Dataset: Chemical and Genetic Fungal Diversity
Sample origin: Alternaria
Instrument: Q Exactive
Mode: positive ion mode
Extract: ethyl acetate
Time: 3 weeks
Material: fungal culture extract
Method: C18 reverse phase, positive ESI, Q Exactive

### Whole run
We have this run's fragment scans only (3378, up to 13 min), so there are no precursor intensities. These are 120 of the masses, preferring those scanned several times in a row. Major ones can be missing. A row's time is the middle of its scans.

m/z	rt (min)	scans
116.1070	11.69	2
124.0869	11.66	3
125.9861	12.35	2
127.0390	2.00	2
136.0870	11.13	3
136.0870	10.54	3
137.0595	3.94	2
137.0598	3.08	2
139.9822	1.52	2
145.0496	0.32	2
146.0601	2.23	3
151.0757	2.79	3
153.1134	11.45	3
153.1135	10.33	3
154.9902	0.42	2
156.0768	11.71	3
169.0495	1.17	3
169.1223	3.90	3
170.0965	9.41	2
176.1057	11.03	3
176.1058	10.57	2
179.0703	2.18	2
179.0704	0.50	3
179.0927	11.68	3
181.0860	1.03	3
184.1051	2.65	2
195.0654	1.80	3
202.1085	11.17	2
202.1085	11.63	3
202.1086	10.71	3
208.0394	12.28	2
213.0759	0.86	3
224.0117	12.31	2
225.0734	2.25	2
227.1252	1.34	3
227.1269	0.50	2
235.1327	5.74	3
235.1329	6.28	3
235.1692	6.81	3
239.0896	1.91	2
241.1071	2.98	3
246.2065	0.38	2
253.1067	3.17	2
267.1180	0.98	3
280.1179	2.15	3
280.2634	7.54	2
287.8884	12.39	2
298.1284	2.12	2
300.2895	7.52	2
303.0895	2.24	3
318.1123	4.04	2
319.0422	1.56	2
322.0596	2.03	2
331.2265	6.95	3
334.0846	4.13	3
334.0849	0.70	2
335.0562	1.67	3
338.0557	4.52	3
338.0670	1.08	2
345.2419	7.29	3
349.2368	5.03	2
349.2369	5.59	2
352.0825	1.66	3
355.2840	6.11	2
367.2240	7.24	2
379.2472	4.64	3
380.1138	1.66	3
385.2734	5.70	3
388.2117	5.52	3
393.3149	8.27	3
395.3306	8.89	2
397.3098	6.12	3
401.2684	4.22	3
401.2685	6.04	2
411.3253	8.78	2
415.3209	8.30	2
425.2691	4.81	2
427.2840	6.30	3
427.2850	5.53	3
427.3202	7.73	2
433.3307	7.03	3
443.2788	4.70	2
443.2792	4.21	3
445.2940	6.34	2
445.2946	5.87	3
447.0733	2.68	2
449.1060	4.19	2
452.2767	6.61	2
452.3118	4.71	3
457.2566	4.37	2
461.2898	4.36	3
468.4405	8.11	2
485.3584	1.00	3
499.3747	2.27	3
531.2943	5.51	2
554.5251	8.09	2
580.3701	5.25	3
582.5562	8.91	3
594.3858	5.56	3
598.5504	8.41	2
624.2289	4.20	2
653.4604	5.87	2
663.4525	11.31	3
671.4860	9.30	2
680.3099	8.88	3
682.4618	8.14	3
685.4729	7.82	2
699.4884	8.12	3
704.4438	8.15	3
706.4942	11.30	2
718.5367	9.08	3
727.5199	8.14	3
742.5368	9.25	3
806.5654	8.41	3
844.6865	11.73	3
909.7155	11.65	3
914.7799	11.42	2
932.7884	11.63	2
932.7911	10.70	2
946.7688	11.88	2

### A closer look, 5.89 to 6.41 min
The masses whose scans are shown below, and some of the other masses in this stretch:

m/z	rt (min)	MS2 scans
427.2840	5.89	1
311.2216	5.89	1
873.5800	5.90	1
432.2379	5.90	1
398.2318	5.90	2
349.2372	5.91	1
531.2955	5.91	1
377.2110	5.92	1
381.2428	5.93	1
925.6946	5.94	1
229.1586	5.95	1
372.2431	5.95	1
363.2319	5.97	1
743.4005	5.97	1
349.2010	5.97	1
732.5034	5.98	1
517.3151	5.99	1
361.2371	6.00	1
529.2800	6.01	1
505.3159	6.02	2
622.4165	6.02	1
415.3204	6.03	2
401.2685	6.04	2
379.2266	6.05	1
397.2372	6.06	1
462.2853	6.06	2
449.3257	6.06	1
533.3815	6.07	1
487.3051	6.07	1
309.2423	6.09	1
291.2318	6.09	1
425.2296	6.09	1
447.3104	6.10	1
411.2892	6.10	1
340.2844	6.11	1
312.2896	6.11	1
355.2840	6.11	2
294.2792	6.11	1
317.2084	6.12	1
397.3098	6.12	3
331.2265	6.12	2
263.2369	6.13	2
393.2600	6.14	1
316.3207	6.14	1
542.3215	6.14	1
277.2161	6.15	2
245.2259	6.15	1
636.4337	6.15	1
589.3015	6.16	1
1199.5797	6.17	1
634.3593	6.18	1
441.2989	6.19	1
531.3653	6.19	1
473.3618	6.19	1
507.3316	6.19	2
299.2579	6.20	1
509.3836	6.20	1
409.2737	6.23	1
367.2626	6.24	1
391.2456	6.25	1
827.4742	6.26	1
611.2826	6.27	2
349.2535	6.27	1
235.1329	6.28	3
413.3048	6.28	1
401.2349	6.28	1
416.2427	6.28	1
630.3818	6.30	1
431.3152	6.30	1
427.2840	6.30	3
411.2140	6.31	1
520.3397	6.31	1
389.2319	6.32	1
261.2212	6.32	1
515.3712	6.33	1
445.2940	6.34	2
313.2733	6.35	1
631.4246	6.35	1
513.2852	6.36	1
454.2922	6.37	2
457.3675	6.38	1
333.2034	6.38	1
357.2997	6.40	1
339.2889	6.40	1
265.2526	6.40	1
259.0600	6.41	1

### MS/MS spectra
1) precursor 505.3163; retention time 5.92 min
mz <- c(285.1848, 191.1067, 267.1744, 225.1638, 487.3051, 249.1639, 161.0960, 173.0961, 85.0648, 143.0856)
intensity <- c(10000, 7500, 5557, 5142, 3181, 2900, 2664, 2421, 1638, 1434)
The ion is C29H45O7+. Confidence 0.99.
Annotated peaks:
  487.3051: C29H43O6+ (H2O lost)
  285.1848: C19H25O2+
  267.1744: C19H23O+
  249.1639: C19H21+
  225.1638: C17H21+
  191.1067: C12H15O2+
  173.0961: C12H13O+
  161.0960: C11H13O+
  143.0856: C11H11+
  85.0648: C5H9O+

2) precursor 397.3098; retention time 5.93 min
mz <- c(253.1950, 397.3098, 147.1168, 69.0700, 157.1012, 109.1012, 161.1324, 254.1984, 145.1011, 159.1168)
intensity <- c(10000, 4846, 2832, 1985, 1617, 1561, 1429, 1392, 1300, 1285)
The ion is C27H41O2+. Confidence 1.00.
Annotated peaks:
  397.3098: precursor
  253.1950: C19H25+
  161.1324: C12H17+
  159.1168: C12H15+
  157.1012: C12H13+
  147.1168: C11H15+
  145.1011: C11H13+
  109.1012: C8H13+
  69.0700: C5H9+

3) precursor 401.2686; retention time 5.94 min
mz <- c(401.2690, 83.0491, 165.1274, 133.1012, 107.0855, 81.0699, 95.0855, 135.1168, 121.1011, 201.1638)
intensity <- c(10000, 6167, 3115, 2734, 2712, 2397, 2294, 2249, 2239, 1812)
Likely formula C25H36O4 ([M+H]+, ion C25H37O4+). Confidence 0.73. Class: Prenol lipids.
Annotated peaks:
  401.2690: precursor
  201.1638: C15H21+
  165.1274: C11H17O+
  135.1168: C10H15+
  133.1012: C10H13+
  121.1011: C9H13+
  107.0855: C8H11+
  95.0855: C7H11+
  83.0491: C5H7O+
  81.0699: C6H9+

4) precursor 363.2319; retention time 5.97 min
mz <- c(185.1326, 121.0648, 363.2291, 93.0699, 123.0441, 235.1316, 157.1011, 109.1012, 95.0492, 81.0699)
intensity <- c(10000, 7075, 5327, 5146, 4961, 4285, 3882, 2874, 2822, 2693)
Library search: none. Formula candidates: C25H31O2+ 0.80. If C25H31O2+: fragments: 185.1326 C14H17+, 157.1011 C12H13+, 123.0441 C7H7O2+, 121.0648 C8H9O+, 109.1012 C8H13+, 95.0492 C6H7O+, 93.0699 C7H9+, 81.0699 C6H9+.

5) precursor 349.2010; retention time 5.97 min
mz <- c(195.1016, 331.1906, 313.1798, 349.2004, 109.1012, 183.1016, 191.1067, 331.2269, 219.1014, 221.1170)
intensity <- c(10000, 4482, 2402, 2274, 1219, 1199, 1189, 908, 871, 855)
The ion is C20H29O5+. Confidence 1.00.
Annotated peaks:
  349.2004: precursor
  331.1906: C20H27O4+ (H2O lost)
  313.1798: C20H25O3+ (2 H2O lost)
  221.1170: C13H17O3+
  219.1014: C13H15O3+
  195.1016: C11H15O3+
  191.1067: C12H15O2+
  183.1016: C10H15O3+
  109.1012: C8H13+

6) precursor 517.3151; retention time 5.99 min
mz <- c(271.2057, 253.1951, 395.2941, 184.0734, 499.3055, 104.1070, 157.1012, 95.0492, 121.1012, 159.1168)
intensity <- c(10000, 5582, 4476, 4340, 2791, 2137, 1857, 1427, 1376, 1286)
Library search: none. Formula candidates: C29H42N4NaO3+ 0.09. Neutral losses: H2O to 499.3055. Fragments with one fitting formula: 159.1168 C12H15+, 157.1012 C12H13+, 121.1012 C9H13+, 104.1070 C5H14NO+, 95.0492 C6H7O+. Commonly read as 104.1070 (choline), though other structures fit.

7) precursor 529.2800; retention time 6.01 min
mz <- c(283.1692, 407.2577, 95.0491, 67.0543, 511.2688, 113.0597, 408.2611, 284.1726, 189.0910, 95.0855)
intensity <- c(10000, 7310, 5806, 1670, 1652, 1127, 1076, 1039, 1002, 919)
The ion is C30H41O8+. Confidence 0.97. Class: Steroids and steroid derivatives.
Annotated peaks:
  511.2688: C30H39O7+ (H2O lost)
  407.2577: C27H35O3+
  283.1692: C19H23O2+
  189.0910: C12H13O2+
  113.0597: C6H9O2+
  95.0855: C7H11+
  95.0491: C6H7O+
  67.0543: C5H7+

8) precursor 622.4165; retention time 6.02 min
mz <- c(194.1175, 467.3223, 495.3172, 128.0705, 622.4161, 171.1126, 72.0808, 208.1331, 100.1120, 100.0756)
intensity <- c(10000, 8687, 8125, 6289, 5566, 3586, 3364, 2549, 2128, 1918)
Likely formula C32H55N5O7 ([M+H]+, ion C32H56N5O7+). Confidence 1.00. Class: Peptidomimetics.
Annotated peaks:
  622.4161: precursor
  495.3172: C25H43N4O6+
  467.3223: C24H43N4O5+
  208.1331: C12H18NO2+
  194.1175: C11H16NO2+
  171.1126: C8H15N2O2+
  128.0705: C6H10NO2+
  100.1120: C6H14N+
  100.0756: C5H10NO+
  72.0808: C4H10N+

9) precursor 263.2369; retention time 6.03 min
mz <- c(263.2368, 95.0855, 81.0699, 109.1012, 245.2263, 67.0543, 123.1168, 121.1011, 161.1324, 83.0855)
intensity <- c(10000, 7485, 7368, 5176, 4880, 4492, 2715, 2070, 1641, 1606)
The ion is C18H31O+. Confidence 1.00. Class: Fatty Acyls.
Annotated peaks:
  263.2368: precursor
  245.2263: C18H29+ (H2O lost)
  161.1324: C12H17+
  123.1168: C9H15+
  121.1011: C9H13+
  109.1012: C8H13+
  95.0855: C7H11+
  83.0855: C6H11+
  81.0699: C6H9+
  67.0543: C5H7+

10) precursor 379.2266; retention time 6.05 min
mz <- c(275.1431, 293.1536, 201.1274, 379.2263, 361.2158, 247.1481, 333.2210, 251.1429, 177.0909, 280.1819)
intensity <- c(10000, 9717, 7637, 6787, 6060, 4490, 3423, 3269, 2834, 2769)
The ion is C25H31O3+. Confidence 1.00.
Annotated peaks:
  379.2263: precursor
  361.2158: C25H29O2+ (H2O lost)
  333.2210: C24H29O+ (CH2O2 lost)
  293.1536: C20H21O2+ (C5H10O lost)
  280.1819: C20H24O+•
  275.1431: C20H19O+
  251.1429: C18H19O+
  247.1481: C19H19+
  201.1274: C14H17O+
  177.0909: C11H13O2+

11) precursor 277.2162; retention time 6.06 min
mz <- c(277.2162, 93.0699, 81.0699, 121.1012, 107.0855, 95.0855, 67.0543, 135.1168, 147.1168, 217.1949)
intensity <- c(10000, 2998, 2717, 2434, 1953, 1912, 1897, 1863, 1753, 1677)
The ion is C18H29O2+. May be an in-source fragment. Confidence 1.00.
Annotated peaks:
  277.2162: precursor
  217.1949: C16H25+ (C2H4O2 lost)
  147.1168: C11H15+
  135.1168: C10H15+
  121.1012: C9H13+
  107.0855: C8H11+
  95.0855: C7H11+
  93.0699: C7H9+
  81.0699: C6H9+
  67.0543: C5H7+

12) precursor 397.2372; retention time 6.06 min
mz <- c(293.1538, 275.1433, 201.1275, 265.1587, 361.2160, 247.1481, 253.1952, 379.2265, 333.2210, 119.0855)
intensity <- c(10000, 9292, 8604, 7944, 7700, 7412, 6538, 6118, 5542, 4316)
The ion is C25H33O4+. Confidence 0.99.
Annotated peaks:
  379.2265: C25H31O3+ (H2O lost)
  361.2160: C25H29O2+ (2 H2O lost)
  333.2210: C24H29O+ (CH2O2 + H2O lost)
  293.1538: C20H21O2+
  265.1587: C19H21O+
  253.1952: C19H25+
  247.1481: C19H19+
  201.1275: C14H17O+
  119.0855: C9H11+

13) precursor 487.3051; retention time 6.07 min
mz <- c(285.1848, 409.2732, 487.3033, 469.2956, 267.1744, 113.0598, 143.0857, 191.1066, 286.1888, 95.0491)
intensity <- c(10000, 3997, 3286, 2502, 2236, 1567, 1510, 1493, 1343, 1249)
The ion is C29H43O6+. Confidence 1.00.
Annotated peaks:
  487.3033: precursor
  469.2956: C29H41O5+ (H2O lost)
  409.2732: C27H37O3+ (C2H6O3 lost)
  285.1848: C19H25O2+
  267.1744: C19H23O+
  191.1066: C12H15O2+
  143.0857: C11H11+
  113.0598: C6H9O2+
  95.0491: C6H7O+

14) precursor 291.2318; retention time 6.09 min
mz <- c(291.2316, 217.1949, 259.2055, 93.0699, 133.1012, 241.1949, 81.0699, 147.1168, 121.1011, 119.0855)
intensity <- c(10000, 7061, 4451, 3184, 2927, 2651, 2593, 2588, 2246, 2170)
The ion is C19H31O2+. Confidence 1.00.
Annotated peaks:
  291.2316: precursor
  259.2055: C18H27O+ (CH4O lost)
  241.1949: C18H25+
  217.1949: C16H25+ (C3H6O2 lost)
  147.1168: C11H15+
  133.1012: C10H13+
  121.1011: C9H13+
  119.0855: C9H11+
  93.0699: C7H9+
  81.0699: C6H9+

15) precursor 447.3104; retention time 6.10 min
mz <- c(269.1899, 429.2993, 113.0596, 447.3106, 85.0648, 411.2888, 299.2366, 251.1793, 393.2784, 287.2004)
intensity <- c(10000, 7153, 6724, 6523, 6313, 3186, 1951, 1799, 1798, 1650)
The ion is C27H43O5+. Confidence 1.00. Class: Steroids and steroid derivatives.
Annotated peaks:
  447.3106: precursor
  429.2993: C27H41O4+ (H2O lost)
  411.2888: C27H39O3+ (2 H2O lost)
  393.2784: C27H37O2+ (3 H2O lost)
  299.2366: C21H31O+
  287.2004: C19H27O2+
  269.1899: C19H25O+
  113.0596: C6H9O2+
  85.0648: C5H9O+

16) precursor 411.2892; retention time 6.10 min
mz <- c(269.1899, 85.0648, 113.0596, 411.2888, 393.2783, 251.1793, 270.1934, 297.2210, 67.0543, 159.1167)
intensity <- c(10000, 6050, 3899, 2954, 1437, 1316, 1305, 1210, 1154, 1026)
The ion is C27H39O3+. Confidence 1.00. Class: Steroids and steroid derivatives.
Annotated peaks:
  411.2888: precursor
  393.2783: C27H37O2+ (H2O lost)
  297.2210: C21H29O+
  269.1899: C19H25O+
  251.1793: C19H23+
  159.1167: C12H15+
  113.0596: C6H9O2+
  85.0648: C5H9O+
  67.0543: C5H7+

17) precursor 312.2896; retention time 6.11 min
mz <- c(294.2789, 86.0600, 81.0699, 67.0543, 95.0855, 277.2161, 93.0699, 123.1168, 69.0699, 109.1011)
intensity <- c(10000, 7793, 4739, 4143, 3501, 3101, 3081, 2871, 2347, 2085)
A weak lead: SPB 19:2;O2, C19H37NO2, [M+H]+. Confidence 0.86.
Annotated peaks:
  294.2789: C19H36NO+ (H2O lost)
  123.1168: C9H15+
  109.1011: C8H13+
  95.0855: C7H11+
  93.0699: C7H9+
  86.0600: C4H8NO+
  81.0699: C6H9+
  69.0699: C5H9+
  67.0543: C5H7+

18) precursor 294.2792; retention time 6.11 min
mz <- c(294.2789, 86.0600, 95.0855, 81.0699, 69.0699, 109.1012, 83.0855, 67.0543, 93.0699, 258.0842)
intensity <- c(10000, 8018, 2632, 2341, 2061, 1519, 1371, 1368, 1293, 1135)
Appears at about the same time as scan 17, and the two masses fit one molecule, C19H37NO2, as [M+H]+ there and [M+H-H2O]+ here. That would make the ion C19H36NO+.
Annotated peaks:
  294.2789: precursor
  109.1012: C8H13+
  95.0855: C7H11+
  93.0699: C7H9+
  86.0600: C4H8NO+
  83.0855: C6H11+
  81.0699: C6H9+
  69.0699: C5H9+
  67.0543: C5H7+

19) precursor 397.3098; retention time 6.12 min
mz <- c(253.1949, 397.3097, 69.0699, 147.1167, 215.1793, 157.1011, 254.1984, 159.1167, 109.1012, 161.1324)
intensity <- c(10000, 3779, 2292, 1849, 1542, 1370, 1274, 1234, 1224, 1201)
The ion is C27H41O2+. Confidence 1.00.
Annotated peaks:
  397.3097: precursor
  253.1949: C19H25+
  215.1793: C16H23+
  161.1324: C12H17+
  159.1167: C12H15+
  157.1011: C12H13+
  147.1167: C11H15+
  109.1012: C8H13+
  69.0699: C5H9+

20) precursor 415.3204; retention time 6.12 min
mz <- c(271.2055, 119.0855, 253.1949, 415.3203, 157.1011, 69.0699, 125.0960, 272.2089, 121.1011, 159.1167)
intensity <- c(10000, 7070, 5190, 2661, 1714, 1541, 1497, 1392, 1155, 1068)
Formula C27H42O3, ion [M+H]+. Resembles diosgenin (CC1CCC2(OC1)OC1CC3C4CC=C5CC(O)CCC5(C)C4CCC3(C)C1C2C) but not peak for peak; possibly an isomer. Compound class: Lipids and lipid-like molecules > Prenol lipids.
Annotated peaks:
  415.3203: precursor
  271.2055: C19H27O+
  253.1949: C19H25+
  159.1167: C12H15+
  157.1011: C12H13+
  121.1011: C9H13+
  119.0855: C9H11+

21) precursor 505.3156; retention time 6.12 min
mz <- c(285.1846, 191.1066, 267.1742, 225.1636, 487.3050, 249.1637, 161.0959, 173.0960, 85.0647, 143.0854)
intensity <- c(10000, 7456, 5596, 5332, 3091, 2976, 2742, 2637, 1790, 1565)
The ion is C29H45O7+. Confidence 0.99.
Annotated peaks:
  487.3050: C29H43O6+ (H2O lost)
  285.1846: C19H25O2+
  267.1742: C19H23O+
  249.1637: C19H21+
  225.1636: C17H21+
  191.1066: C12H15O2+
  173.0960: C12H13O+
  161.0959: C11H13O+
  143.0854: C11H11+
  85.0647: C5H9O+

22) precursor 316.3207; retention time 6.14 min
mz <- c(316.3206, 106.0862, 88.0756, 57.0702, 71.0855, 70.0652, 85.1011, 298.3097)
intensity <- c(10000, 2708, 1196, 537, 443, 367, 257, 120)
The ion is C19H42NO2+. Confidence 1.00.
Annotated peaks:
  316.3206: precursor
  298.3097: C19H40NO+ (H2O lost)
  85.1011: C6H13+
  71.0855: C5H11+
  57.0702: C4H9+

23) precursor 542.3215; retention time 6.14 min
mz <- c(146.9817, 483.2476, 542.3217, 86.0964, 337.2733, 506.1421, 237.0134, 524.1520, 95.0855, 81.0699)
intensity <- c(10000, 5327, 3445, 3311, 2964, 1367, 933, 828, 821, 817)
Likely formula C26H50NO7P ([M+Na]+, ion C26H50NNaO7P+). Confidence 0.96. Class: Glycerophospholipids.
Annotated peaks:
  542.3217: precursor
  483.2476: C23H41NaO7P+ (C3H9N lost)
  337.2733: C21H37O3+
  237.0134: C5H11NaO7P+
  146.9817: C2H5NaO4P+
  95.0855: C7H11+
  86.0964: C5H12N+
  81.0699: C6H9+

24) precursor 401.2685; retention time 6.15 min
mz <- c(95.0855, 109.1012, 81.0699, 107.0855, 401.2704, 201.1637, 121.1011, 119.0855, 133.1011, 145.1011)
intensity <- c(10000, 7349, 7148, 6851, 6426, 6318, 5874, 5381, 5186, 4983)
The ion is C25H37O4+. Confidence 1.00.
Annotated peaks:
  401.2704: precursor
  201.1637: C15H21+
  145.1011: C11H13+
  133.1011: C10H13+
  121.1011: C9H13+
  119.0855: C9H11+
  109.1012: C8H13+
  107.0855: C8H11+
  95.0855: C7H11+
  81.0699: C6H9+

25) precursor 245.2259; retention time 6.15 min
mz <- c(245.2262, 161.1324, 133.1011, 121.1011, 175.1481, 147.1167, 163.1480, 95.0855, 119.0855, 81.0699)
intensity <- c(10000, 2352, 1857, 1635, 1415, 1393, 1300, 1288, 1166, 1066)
The ion is C18H29+. Confidence 1.00.
Annotated peaks:
  245.2262: precursor
  175.1481: C13H19+ (C5H10 lost)
  163.1480: C12H19+ (C6H10 lost)
  161.1324: C12H17+ (C6H12 lost)
  147.1167: C11H15+ (C7H14 lost)
  133.1011: C10H13+
  121.1011: C9H13+
  119.0855: C9H11+
  95.0855: C7H11+
  81.0699: C6H9+

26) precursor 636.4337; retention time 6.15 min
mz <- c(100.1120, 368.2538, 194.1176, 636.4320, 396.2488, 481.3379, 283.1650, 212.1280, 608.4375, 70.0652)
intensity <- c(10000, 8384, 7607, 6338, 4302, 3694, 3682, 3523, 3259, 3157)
Likely formula C33H57N5O7 ([M+H]+, ion C33H58N5O7+). Confidence 1.00. Class: Peptidomimetics.
Annotated peaks:
  636.4320: precursor
  608.4375: C32H58N5O6+ (CO lost)
  481.3379: C25H45N4O5+
  396.2488: C20H34N3O5+
  368.2538: C19H34N3O4+
  283.1650: C14H23N2O4+
  212.1280: C11H18NO3+
  194.1176: C11H16NO2+
  100.1120: C6H14N+
  70.0652: C4H8N+

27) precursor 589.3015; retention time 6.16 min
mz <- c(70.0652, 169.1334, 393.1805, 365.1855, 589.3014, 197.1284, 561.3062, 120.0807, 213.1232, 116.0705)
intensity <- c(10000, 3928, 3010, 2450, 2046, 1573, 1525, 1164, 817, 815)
Likely formula C33H40N4O6 ([M+H]+, ion C33H41N4O6+). Confidence 1.00. Class: Peptidomimetics.
Chance of each structure for C33H40N4O6 [M+H]+:
  0.21 CC(C)C1NC(=O)C2CCCN2C(=O)C(Cc2ccccc2)NC(=O)C(Cc2ccccc2)OC(=O)C2CCCN2C1=O (in silico)
  0.79 other
Annotated peaks:
  589.3014: precursor
  561.3062: C32H41N4O5+ (CO lost)
  393.1805: C23H25N2O4+
  365.1855: C22H25N2O3+
  213.1232: C10H17N2O3+
  197.1284: C10H17N2O2+
  169.1334: C9H17N2O+
  120.0807: C8H10N+
  116.0705: C5H10NO2+
  70.0652: C4H8N+

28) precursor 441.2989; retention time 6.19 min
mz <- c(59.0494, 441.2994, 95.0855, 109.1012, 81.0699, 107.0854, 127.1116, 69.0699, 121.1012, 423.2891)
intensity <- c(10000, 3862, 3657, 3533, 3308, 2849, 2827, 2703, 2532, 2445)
The ion is C28H41O4+. Confidence 0.93.
Annotated peaks:
  441.2994: precursor
  423.2891: C28H39O3+ (H2O lost)
  127.1116: C8H15O+
  121.1012: C9H13+
  109.1012: C8H13+
  107.0854: C8H11+
  95.0855: C7H11+
  81.0699: C6H9+
  69.0699: C5H9+
  59.0494: C3H7O+

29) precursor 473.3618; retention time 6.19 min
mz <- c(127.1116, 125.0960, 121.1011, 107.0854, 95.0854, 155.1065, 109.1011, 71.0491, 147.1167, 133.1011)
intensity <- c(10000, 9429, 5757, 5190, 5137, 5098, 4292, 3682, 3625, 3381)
The ion is C30H49O4+. Confidence 1.00.
Annotated peaks:
  155.1065: C9H15O2+
  147.1167: C11H15+
  133.1011: C10H13+
  127.1116: C8H15O+
  125.0960: C8H13O+
  121.1011: C9H13+
  109.1011: C8H13+
  107.0854: C8H11+
  95.0854: C7H11+
  71.0491: C4H7O+

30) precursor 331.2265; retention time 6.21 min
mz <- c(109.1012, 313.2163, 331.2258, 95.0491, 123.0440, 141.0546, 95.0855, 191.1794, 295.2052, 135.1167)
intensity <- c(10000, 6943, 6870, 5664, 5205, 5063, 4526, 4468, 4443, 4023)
The ion is C21H31O3+. Confidence 1.00. Class: Prenol lipids.
Annotated peaks:
  331.2258: precursor
  313.2163: C21H29O2+ (H2O lost)
  295.2052: C21H27O+ (2 H2O lost)
  191.1794: C14H23+
  141.0546: C7H9O3+
  135.1167: C10H15+
  123.0440: C7H7O2+
  109.1012: C8H13+
  95.0855: C7H11+
  95.0491: C6H7O+

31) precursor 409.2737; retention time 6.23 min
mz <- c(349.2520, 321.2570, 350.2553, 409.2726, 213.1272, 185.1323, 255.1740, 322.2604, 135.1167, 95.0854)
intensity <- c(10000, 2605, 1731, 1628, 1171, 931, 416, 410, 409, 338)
The ion is C27H37O3+. Confidence 0.96.
Annotated peaks:
  409.2726: precursor
  349.2520: C25H33O+ (C2H4O2 lost)
  321.2570: C24H33+ (C3H4O3 lost)
  255.1740: C18H23O+
  213.1272: C15H17O+
  185.1323: C14H17+
  135.1167: C10H15+

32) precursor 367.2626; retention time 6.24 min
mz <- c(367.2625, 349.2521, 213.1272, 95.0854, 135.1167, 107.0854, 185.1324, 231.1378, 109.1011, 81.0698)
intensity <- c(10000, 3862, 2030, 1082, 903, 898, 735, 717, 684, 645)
The ion is C25H35O2+. Confidence 1.00. Class: Prenol lipids.
Annotated peaks:
  367.2625: precursor
  349.2521: C25H33O+ (H2O lost)
  231.1378: C15H19O2+
  213.1272: C15H17O+
  185.1324: C14H17+
  135.1167: C10H15+
  109.1011: C8H13+
  107.0854: C8H11+
  95.0854: C7H11+
  81.0698: C6H9+

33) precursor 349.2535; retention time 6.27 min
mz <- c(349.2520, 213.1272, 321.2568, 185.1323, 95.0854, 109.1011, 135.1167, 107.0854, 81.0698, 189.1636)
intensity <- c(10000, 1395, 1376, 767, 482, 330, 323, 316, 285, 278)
The ion is C25H33O+. Confidence 0.93.
Annotated peaks:
  349.2520: precursor
  321.2568: C24H33+ (CO lost)
  213.1272: C15H17O+
  189.1636: C14H21+
  185.1323: C14H17+
  135.1167: C10H15+
  109.1011: C8H13+
  107.0854: C8H11+
  95.0854: C7H11+
  81.0698: C6H9+

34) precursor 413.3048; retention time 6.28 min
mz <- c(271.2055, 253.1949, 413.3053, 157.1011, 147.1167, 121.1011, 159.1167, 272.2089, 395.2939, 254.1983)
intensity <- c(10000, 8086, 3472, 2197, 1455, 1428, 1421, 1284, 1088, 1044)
The ion is C27H41O3+. Confidence 0.99. Class: Steroids and steroid derivatives.
Annotated peaks:
  413.3053: precursor
  395.2939: C27H39O2+ (H2O lost)
  271.2055: C19H27O+
  253.1949: C19H25+
  159.1167: C12H15+
  157.1011: C12H13+
  147.1167: C11H15+
  121.1011: C9H13+

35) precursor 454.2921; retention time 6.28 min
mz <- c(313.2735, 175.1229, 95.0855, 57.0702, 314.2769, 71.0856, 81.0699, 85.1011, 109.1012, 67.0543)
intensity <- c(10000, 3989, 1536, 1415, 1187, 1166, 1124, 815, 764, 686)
lysophosphatidylethanolamine; LPE 16:0; C21H44NO7P; [M+H]+.
Annotated peaks:
  313.2735: C19H37O3+
  109.1012: C8H13+
  95.0855: C7H11+
  85.1011: C6H13+
  81.0699: C6H9+
  71.0856: C5H11+
  67.0543: C5H7+
  57.0702: C4H9+

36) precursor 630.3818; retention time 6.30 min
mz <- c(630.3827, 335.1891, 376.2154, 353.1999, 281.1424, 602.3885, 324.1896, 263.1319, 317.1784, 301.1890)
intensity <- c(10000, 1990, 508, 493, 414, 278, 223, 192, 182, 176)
Likely formula C31H53N5O7 ([M+Na]+, ion C31H53N5NaO7+). Confidence 0.91. Class: Peptidomimetics. Another ion of the same compound would help confirm this.
Annotated peaks:
  630.3827: precursor
  602.3885: C30H53N5NaO6+ (CO lost)
  376.2154: C13H31N5NaO6+
  335.1891: C11H28N4NaO6+
  324.1896: C14H27N3NaO4+
  317.1784: C11H26N4NaO5+
  301.1890: C16H26N2NaO2+
  263.1319: C7H20N4NaO5+

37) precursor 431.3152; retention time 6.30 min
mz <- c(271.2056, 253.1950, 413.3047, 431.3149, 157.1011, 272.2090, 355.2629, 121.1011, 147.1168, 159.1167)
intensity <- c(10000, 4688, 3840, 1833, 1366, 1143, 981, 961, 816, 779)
Level 3: related to the [M+H]+ ion of diosgenin, CC1CCC2(OC1)OC1CC3C4CC=C5CC(O)CCC5(C)C4CCC3(C)C1C2C, with +O (+15.9949 Da). Likely C27H42O4, observed as [M+H]+. Treat the relationship as a lead only.
Annotated peaks:
  431.3149: precursor
  271.2056: C19H27O+
  253.1950: C19H25+
  159.1167: C12H15+
  157.1011: C12H13+
  147.1168: C11H15+
  121.1011: C9H13+

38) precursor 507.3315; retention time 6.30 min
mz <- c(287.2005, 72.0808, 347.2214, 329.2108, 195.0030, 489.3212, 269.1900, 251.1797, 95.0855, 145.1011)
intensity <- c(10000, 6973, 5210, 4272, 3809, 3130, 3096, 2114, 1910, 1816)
Likely formula C29H46O7 ([M+H]+, ion C29H47O7+). Confidence 0.94.
Annotated peaks:
  489.3212: C29H45O6+ (H2O lost)
  347.2214: C21H31O4+
  329.2108: C21H29O3+
  287.2005: C19H27O2+
  269.1900: C19H25O+
  251.1797: C19H23+
  145.1011: C11H13+
  95.0855: C7H11+

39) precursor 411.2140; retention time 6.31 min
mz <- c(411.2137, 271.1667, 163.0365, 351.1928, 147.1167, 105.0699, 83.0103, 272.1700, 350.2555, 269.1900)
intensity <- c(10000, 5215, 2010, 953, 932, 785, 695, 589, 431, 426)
Likely formula C23H32O5 ([M+Na]+, ion C23H32NaO5+). Confidence 0.92.
Chance of each structure for C23H32O5 [M+Na]+:
  0.11 Tricycloalternarene b, CC(=O)OCC(C)=CCCC(C)C1=CCC2(C)OC3=C(CC12)C(=O)C(O)CC3
  0.89 other
Annotated peaks:
  411.2137: precursor
  351.1928: C21H28NaO3+ (C2H4O2 lost)
  271.1667: C16H24NaO2+
  269.1900: C19H25O+
  163.0365: C7H8NaO3+
  147.1167: C11H15+
  105.0699: C8H9+
  83.0103: C2H4NaO2+

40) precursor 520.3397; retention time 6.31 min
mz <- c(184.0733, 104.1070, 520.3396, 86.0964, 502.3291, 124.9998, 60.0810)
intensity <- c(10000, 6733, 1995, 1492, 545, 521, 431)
Level 3: LPC 18:2 | C26H50NO7P | [M+H]+.
Annotated peaks:
  520.3396: precursor
  502.3291: C26H49NO6P+ (H2O lost)
  184.0733: C5H15NO4P+
  124.9998: C2H6O4P+
  104.1070: C5H14NO+
  86.0964: C5H12N+
  60.0810: C3H10N+

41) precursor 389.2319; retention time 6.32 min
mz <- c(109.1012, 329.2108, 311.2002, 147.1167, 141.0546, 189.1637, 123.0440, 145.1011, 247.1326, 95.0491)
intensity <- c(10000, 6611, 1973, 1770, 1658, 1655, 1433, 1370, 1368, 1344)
Comes out with scan 39, and together they fit one molecule, C23H32O5, as [M+Na]+ there and [M+H]+ here. The ion is then C23H33O5+.
Annotated peaks:
  329.2108: C21H29O3+ (C2H4O2 lost)
  311.2002: C21H27O2+ (C2H6O3 lost)
  247.1326: C15H19O3+
  189.1637: C14H21+
  147.1167: C11H15+
  145.1011: C11H13+
  141.0546: C7H9O3+
  123.0440: C7H7O2+
  109.1012: C8H13+
  95.0491: C6H7O+

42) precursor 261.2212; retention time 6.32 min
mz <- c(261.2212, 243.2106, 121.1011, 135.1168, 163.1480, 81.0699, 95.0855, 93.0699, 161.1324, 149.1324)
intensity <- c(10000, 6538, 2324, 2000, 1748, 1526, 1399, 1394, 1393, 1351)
The ion is C18H29O+. Confidence 1.00. Class: Fatty Acyls.
Annotated peaks:
  261.2212: precursor
  243.2106: C18H27+ (H2O lost)
  163.1480: C12H19+ (C6H10O lost)
  161.1324: C12H17+
  149.1324: C11H17+
  135.1168: C10H15+
  121.1011: C9H13+
  95.0855: C7H11+
  93.0699: C7H9+
  81.0699: C6H9+

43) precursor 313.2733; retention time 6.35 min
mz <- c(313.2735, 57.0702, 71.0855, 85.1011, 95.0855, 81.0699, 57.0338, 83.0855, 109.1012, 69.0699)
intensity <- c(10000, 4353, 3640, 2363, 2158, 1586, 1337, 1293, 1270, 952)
The ion is C19H37O3+. Confidence 1.00. Class: Glycerolipids.
Annotated peaks:
  313.2735: precursor
  109.1012: C8H13+
  95.0855: C7H11+
  85.1011: C6H13+
  83.0855: C6H11+
  81.0699: C6H9+
  71.0855: C5H11+
  69.0699: C5H9+
  57.0702: C4H9+
  57.0338: C3H5O+

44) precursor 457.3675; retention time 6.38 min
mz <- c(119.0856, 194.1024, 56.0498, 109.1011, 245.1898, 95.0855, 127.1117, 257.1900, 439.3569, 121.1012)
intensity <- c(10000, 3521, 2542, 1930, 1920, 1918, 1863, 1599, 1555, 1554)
Likely formula C30H48O3 ([M+H]+, ion C30H49O3+). Confidence 0.79.
Annotated peaks:
  439.3569: C30H47O2+ (H2O lost)
  257.1900: C18H25O+
  245.1898: C17H25O+
  127.1117: C8H15O+
  121.1012: C9H13+
  119.0856: C9H11+
  109.1011: C8H13+
  95.0855: C7H11+

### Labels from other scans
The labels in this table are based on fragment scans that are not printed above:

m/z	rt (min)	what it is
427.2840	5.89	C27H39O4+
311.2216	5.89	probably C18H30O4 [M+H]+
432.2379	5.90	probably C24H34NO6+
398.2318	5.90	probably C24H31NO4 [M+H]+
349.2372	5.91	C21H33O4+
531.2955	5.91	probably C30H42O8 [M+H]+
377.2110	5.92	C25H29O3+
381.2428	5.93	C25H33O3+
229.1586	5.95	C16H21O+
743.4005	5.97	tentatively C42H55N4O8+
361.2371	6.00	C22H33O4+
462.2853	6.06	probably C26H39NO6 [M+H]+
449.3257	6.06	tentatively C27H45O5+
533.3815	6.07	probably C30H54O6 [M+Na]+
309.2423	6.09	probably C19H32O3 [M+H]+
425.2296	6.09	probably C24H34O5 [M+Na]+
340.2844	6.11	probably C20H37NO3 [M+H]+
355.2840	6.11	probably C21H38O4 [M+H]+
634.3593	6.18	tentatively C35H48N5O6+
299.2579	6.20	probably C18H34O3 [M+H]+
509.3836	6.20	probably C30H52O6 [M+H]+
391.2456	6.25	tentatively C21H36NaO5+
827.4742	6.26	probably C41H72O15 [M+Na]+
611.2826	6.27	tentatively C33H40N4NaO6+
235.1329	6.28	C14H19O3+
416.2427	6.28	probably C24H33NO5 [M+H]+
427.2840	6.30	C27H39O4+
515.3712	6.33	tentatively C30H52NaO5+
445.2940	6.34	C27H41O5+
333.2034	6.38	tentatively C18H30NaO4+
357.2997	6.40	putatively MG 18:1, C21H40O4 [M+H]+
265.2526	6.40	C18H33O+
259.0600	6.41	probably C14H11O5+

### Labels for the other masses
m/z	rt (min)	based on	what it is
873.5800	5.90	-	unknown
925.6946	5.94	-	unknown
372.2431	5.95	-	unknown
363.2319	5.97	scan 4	unknown
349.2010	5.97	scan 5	C20H29O5+
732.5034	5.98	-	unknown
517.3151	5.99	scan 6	unknown
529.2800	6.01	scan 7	C30H41O8+
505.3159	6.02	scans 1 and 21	C29H45O7+
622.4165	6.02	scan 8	probably C32H55N5O7 [M+H]+
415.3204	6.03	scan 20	tentatively diosgenin or an isomer, C27H42O3 [M+H]+
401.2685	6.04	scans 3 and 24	probably C25H36O4 [M+H]+
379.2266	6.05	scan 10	C25H31O3+
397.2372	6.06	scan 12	C25H33O4+
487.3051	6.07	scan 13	C29H43O6+
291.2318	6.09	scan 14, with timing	probably [M+H-H2O]+ of the molecule that gives 309.2423 (C19H32O3)
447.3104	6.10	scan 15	C27H43O5+
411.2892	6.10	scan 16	C27H39O3+
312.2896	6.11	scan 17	tentatively SPB 19:2;O2, C19H37NO2 [M+H]+
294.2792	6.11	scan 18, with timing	probably [M+H-H2O]+ of the molecule that gives 312.2896 (tentatively SPB 19:2;O2)
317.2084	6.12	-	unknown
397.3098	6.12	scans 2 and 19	C27H41O2+
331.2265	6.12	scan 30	C21H31O3+
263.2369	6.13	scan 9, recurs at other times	C18H31O+ (perhaps background, or a peak's tail)
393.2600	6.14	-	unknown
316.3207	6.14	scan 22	C19H42NO2+
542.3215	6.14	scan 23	probably C26H50NO7P [M+Na]+
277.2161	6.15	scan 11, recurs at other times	C18H29O2+ (perhaps background, or a peak's tail)
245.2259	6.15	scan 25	C18H29+
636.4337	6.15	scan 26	probably C33H57N5O7 [M+H]+
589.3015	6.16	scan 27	probably C33H40N4O6 [M+H]+
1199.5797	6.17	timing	probably [2M+Na]+ of the molecule that gives 589.3015 (C33H40N4O6)
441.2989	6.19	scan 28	C28H41O4+
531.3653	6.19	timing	probably [M+Na]+ of the molecule that gives 509.3836 (C30H52O6)
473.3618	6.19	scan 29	C30H49O4+
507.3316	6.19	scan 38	probably C29H46O7 [M+H]+
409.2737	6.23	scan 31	C27H37O3+
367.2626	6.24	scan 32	C25H35O2+
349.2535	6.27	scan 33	C25H33O+
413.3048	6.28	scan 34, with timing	probably [M+H-H2O]+ of the molecule that gives 431.3152 (C27H42O4)
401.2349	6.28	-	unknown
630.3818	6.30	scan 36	probably C31H53N5O7 [M+Na]+
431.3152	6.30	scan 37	probably C27H42O4 [M+H]+
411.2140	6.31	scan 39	probably C23H32O5 [M+Na]+
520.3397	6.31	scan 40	LPC 18:2, C26H50NO7P [M+H]+
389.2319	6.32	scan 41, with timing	probably [M+H]+ of the molecule that gives 411.2140 (C23H32O5)
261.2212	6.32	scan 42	C18H29O+
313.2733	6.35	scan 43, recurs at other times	C19H37O3+ (perhaps background, or a peak's tail)
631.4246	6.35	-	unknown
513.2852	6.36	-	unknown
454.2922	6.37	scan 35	LPE 16:0, C21H44NO7P [M+H]+
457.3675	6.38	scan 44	probably C30H48O3 [M+H]+
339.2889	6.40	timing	probably [M+H-H2O]+ of the molecule that gives 357.2997 (putatively MG 18:1)

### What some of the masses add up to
- At 6.09 min, 2 masses probably come from one molecule, C19H32O3: 309.2423 [M+H]+ and 291.2318 [M+H-H2O]+.
- At 6.11 min, 2 masses probably come from one molecule, tentatively SPB 19:2;O2 (C19H37NO2): 312.2896 [M+H]+ and 294.2792 [M+H-H2O]+.
- At 6.16 min, 2 masses probably come from one molecule, C33H40N4O6: 589.3015 [M+H]+ and 1199.5797 [2M+Na]+.
- At 6.20 min, 2 masses probably come from one molecule, C30H52O6: 509.3836 [M+H]+ and 531.3653 [M+Na]+.
- At 6.30 min, 2 masses probably come from one molecule, C27H42O4: 431.3152 [M+H]+ and 413.3048 [M+H-H2O]+.
- At 6.31 min, 2 masses probably come from one molecule, C23H32O5: 411.2140 [M+Na]+ and 389.2319 [M+H]+.
- At 6.40 min, 2 masses probably come from one molecule, putatively MG 18:1 (C21H40O4): 357.2997 [M+H]+ and 339.2889 [M+H-H2O]+.